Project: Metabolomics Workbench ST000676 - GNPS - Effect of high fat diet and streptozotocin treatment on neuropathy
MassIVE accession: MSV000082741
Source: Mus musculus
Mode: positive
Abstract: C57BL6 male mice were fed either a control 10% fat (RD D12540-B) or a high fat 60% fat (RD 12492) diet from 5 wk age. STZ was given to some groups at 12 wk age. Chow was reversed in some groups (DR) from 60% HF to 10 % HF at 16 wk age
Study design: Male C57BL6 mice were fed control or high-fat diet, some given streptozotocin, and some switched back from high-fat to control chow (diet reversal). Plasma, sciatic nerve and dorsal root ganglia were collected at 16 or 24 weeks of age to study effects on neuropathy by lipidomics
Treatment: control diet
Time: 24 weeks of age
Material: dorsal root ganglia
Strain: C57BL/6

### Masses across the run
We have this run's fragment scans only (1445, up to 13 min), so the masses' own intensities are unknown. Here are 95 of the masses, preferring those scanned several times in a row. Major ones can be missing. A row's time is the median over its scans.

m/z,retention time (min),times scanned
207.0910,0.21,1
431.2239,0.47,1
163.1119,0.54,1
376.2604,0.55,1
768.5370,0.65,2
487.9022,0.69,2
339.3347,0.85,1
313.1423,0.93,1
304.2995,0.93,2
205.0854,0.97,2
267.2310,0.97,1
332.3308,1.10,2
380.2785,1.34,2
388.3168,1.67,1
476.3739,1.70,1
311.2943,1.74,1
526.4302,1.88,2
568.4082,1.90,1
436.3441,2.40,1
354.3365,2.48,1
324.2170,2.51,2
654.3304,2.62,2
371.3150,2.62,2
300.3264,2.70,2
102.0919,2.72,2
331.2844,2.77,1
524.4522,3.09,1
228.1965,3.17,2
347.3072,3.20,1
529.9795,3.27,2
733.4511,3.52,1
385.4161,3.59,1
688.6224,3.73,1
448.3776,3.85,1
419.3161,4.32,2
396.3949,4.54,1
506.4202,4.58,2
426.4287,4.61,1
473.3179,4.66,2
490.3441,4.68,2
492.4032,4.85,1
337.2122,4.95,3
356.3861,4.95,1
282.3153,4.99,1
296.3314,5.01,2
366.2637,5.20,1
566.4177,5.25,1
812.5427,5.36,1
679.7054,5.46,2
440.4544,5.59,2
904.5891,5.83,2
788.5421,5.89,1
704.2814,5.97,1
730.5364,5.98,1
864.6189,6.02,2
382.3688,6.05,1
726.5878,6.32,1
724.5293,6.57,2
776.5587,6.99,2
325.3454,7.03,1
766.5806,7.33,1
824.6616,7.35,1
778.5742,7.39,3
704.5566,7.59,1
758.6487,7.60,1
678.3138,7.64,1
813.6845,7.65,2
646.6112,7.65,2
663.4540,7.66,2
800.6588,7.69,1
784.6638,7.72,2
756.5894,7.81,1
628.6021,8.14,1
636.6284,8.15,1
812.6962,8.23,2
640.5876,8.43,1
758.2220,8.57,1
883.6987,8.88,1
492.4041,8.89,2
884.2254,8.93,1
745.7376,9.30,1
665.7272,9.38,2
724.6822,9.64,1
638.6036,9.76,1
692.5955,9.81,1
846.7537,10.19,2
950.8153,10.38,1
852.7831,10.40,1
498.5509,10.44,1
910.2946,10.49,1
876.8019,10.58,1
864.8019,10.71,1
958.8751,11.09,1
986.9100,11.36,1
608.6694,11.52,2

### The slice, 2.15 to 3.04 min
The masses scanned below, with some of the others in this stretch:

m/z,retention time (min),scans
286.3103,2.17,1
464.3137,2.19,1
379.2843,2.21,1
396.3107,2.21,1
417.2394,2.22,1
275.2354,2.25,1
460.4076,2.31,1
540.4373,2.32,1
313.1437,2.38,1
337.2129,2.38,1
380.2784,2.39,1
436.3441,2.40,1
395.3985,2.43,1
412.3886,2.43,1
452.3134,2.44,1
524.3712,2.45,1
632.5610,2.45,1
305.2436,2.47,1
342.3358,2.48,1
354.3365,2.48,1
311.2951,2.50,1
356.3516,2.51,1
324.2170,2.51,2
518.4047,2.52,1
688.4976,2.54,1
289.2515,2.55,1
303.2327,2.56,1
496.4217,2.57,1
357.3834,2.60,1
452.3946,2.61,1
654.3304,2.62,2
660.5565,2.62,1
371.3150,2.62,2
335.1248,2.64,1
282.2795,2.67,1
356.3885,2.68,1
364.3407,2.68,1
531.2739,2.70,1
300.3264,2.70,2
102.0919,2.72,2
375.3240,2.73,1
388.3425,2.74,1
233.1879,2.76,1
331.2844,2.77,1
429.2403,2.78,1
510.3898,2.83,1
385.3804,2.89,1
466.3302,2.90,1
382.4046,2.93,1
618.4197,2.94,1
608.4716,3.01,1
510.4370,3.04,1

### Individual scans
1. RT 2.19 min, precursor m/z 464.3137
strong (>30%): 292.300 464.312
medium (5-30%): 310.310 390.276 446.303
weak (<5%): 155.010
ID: Lipid LPE O-18:2 (C23H46NO6P, [M+H]+); chains and positions are not fixed. Estimated probability 0.95.

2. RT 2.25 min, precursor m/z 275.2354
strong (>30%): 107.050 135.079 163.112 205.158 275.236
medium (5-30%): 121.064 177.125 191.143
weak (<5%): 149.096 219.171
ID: Candidate ion formulas, none certain: C19H31O+, score 0.65.

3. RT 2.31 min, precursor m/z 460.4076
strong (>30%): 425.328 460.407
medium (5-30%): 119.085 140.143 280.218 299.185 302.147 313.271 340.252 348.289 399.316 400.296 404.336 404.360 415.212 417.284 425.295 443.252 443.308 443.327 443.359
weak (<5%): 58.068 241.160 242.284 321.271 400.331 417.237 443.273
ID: By mass alone: 140.143 C9H18N+, 119.085 C9H11+.

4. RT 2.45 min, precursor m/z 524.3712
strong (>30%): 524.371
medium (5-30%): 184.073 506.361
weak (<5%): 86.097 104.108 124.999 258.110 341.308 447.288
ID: LPC 18:0, C26H54NO7P, [M+H]+; lysophosphatidylcholine by its class-specific fragments.

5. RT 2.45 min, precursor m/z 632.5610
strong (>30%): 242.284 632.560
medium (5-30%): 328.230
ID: Tentative composition C40H74NO4+. Estimated probability 0.73.

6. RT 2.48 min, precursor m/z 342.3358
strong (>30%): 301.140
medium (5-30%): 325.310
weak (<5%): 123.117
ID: Mass differences fit NH3 to 325.310. Tentative composition C21H44NO2+. A better scan would help confirm this.

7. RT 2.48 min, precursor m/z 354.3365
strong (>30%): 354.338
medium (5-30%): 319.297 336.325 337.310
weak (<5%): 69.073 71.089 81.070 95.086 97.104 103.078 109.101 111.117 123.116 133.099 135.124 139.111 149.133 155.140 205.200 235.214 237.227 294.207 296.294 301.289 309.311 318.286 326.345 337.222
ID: The ion is C22H44NO2+. Estimated probability 0.98.

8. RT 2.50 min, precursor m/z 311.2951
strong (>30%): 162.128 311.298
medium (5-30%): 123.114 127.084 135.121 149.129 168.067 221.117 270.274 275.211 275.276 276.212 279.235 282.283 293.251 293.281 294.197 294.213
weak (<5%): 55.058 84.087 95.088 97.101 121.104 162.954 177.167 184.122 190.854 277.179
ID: By mass alone: 97.101 C7H13+.

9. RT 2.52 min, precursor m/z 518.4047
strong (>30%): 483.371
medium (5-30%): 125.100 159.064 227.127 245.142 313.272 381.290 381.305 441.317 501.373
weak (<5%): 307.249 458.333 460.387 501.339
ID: Tentative composition C26H57NNaO7+. Another ion of the same compound would help confirm this.

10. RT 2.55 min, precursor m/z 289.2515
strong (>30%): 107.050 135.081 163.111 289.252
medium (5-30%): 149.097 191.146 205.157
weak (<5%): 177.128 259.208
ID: The ion is C20H33O+. Estimated probability 0.99.

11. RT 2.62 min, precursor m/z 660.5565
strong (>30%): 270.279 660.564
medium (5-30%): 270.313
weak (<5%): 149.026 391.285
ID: Candidate ion formulas, none certain: C41H74NO5+, score 0.40.

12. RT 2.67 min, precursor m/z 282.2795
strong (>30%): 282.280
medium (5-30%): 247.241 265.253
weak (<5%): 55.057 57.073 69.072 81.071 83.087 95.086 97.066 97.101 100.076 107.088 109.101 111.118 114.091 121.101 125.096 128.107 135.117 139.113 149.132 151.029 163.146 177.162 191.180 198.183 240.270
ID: The ion is C18H36NO+. Estimated probability 1.00.

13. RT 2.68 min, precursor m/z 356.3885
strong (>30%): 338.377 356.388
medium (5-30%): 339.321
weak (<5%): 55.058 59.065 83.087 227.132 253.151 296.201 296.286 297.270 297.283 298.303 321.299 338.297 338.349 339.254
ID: C23H50NO+; most likely C23H49NO as [M+H]+. No structure assigned. Estimated probability 0.93.
Structure candidates for C23H49NO [M+H]+, most likely first: 18-(pentylamino)octadecan-7-ol, CCCCCCC(O)CCCCCCCCCCCNCCCCC, p=0.25; 1-(icosylamino)propan-2-ol, CCCCCCCCCCCCCCCCCCCCNCC(C)O, p=0.04; not listed, p=0.71

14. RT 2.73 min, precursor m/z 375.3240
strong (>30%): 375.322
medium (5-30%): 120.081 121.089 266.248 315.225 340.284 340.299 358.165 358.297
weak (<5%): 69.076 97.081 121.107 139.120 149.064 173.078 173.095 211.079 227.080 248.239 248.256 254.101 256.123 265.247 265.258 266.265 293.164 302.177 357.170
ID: Mass differences fit NH3 to 358.297. By mass alone: 120.081 C8H10N+. Often a marker: 120.081 (phenylalanine immonium); isomers are possible.

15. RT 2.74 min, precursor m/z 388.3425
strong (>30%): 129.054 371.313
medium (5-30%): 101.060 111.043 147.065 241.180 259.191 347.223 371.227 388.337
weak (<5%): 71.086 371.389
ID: The ion is C22H46NO4+. Estimated probability 1.00. Class: Fatty Acyls.

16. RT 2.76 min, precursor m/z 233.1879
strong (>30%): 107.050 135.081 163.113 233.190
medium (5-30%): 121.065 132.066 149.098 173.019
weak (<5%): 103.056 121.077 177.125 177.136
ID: The ion is C16H25O+. Estimated probability 0.99.

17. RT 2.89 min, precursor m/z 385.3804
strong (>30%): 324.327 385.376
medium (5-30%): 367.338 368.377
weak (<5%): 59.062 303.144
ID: Candidate ion formulas, none certain: C23H49N2O2+, score 0.11.

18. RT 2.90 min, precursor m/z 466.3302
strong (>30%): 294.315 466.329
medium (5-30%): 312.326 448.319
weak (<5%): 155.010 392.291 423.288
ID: C23H49NO6P+; most likely C23H48NO6P as [M+H]+. No structure assigned. Estimated probability 0.98. Class: Glycerophospholipids.

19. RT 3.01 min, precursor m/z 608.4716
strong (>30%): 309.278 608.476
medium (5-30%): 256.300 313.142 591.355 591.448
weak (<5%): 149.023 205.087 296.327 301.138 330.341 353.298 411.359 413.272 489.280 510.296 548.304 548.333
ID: Mass differences fit NH3 to 591.448. Tentative composition C32H66NO9+. The call may need more than this one scan. Estimated probability 0.61.

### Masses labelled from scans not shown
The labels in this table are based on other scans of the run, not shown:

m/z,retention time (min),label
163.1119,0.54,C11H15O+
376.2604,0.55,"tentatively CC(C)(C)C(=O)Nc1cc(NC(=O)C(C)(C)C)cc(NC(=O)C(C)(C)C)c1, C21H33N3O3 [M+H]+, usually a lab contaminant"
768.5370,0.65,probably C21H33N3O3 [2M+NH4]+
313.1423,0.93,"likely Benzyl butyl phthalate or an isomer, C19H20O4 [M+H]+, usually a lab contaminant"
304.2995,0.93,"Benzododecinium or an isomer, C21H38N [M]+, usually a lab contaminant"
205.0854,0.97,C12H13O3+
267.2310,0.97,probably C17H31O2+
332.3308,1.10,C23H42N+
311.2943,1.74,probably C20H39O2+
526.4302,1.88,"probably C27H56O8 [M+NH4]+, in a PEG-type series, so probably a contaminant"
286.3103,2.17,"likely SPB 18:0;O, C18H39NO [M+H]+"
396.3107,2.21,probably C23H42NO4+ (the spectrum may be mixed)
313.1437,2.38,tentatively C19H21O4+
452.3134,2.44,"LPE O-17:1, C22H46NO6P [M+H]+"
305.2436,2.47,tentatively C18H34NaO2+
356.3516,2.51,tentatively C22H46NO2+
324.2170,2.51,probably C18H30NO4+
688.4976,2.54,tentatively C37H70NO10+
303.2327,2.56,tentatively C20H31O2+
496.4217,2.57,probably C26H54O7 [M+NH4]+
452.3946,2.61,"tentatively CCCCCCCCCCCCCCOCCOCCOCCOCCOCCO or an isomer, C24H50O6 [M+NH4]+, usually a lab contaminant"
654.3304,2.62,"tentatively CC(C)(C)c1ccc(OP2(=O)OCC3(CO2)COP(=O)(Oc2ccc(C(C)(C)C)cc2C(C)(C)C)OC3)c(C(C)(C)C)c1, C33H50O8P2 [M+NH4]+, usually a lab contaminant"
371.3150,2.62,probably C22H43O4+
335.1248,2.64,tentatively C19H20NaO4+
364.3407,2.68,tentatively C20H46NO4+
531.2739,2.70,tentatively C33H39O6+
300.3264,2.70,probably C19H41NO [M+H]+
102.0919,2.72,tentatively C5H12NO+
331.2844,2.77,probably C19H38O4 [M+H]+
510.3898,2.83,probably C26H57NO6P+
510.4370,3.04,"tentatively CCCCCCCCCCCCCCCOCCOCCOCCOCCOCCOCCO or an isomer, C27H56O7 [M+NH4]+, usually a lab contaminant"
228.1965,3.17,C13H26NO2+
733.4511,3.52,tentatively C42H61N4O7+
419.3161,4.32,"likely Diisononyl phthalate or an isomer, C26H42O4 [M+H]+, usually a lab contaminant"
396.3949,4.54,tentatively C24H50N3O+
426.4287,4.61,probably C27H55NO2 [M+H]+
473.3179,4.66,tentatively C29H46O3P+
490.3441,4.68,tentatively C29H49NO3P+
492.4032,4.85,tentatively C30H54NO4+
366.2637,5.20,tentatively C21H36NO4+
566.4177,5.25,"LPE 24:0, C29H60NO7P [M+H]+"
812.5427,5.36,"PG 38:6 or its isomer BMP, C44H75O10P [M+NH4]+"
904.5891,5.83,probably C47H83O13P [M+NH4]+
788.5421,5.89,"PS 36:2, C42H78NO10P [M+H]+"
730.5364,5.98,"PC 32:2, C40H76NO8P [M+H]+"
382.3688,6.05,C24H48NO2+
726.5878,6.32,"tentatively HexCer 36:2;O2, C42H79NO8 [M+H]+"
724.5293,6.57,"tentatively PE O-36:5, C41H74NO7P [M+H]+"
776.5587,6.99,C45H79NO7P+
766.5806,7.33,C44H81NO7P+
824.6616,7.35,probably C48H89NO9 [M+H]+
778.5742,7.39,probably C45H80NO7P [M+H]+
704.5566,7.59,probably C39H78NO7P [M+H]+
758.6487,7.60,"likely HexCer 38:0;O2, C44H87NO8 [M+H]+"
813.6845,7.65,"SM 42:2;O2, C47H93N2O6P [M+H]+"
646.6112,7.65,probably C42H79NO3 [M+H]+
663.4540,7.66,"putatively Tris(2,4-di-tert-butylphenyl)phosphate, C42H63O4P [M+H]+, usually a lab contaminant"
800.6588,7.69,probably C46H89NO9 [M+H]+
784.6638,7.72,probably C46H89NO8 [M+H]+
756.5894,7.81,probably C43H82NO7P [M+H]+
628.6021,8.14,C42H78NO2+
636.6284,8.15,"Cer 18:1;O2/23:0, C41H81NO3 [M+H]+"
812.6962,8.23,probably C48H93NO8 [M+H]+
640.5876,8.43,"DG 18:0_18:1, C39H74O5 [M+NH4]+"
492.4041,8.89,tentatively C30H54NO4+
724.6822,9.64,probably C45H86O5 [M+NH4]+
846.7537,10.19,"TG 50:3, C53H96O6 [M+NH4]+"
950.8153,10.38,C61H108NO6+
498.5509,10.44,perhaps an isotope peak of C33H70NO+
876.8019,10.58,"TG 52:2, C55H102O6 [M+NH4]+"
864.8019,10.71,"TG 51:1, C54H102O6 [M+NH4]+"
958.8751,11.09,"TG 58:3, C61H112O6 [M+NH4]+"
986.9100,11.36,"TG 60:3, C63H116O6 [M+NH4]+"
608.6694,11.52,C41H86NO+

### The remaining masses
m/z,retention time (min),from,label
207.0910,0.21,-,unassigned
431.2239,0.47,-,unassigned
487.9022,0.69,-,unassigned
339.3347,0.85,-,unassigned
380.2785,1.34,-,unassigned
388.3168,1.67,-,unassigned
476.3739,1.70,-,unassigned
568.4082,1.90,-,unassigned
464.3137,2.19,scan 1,"LPE O-18:2, C23H46NO6P [M+H]+"
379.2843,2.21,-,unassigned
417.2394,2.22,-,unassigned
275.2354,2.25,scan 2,unassigned
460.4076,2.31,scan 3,unassigned
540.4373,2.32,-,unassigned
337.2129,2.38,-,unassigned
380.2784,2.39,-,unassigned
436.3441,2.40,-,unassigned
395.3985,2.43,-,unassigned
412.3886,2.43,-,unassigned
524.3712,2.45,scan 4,"LPC 18:0, C26H54NO7P [M+H]+"
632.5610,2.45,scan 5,tentatively C40H74NO4+
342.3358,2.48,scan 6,tentatively C21H44NO2+
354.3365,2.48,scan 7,C22H44NO2+
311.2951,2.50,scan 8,unassigned
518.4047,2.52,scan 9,tentatively C26H57NNaO7+
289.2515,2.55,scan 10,C20H33O+
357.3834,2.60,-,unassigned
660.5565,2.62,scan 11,unassigned
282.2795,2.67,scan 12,C18H36NO+
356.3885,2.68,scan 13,probably C23H49NO [M+H]+
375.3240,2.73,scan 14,unassigned
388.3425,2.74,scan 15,C22H46NO4+
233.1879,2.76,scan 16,C16H25O+
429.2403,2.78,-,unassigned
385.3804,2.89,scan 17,unassigned
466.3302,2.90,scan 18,probably C23H48NO6P [M+H]+
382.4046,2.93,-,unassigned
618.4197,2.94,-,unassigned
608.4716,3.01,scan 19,tentatively C32H66NO9+
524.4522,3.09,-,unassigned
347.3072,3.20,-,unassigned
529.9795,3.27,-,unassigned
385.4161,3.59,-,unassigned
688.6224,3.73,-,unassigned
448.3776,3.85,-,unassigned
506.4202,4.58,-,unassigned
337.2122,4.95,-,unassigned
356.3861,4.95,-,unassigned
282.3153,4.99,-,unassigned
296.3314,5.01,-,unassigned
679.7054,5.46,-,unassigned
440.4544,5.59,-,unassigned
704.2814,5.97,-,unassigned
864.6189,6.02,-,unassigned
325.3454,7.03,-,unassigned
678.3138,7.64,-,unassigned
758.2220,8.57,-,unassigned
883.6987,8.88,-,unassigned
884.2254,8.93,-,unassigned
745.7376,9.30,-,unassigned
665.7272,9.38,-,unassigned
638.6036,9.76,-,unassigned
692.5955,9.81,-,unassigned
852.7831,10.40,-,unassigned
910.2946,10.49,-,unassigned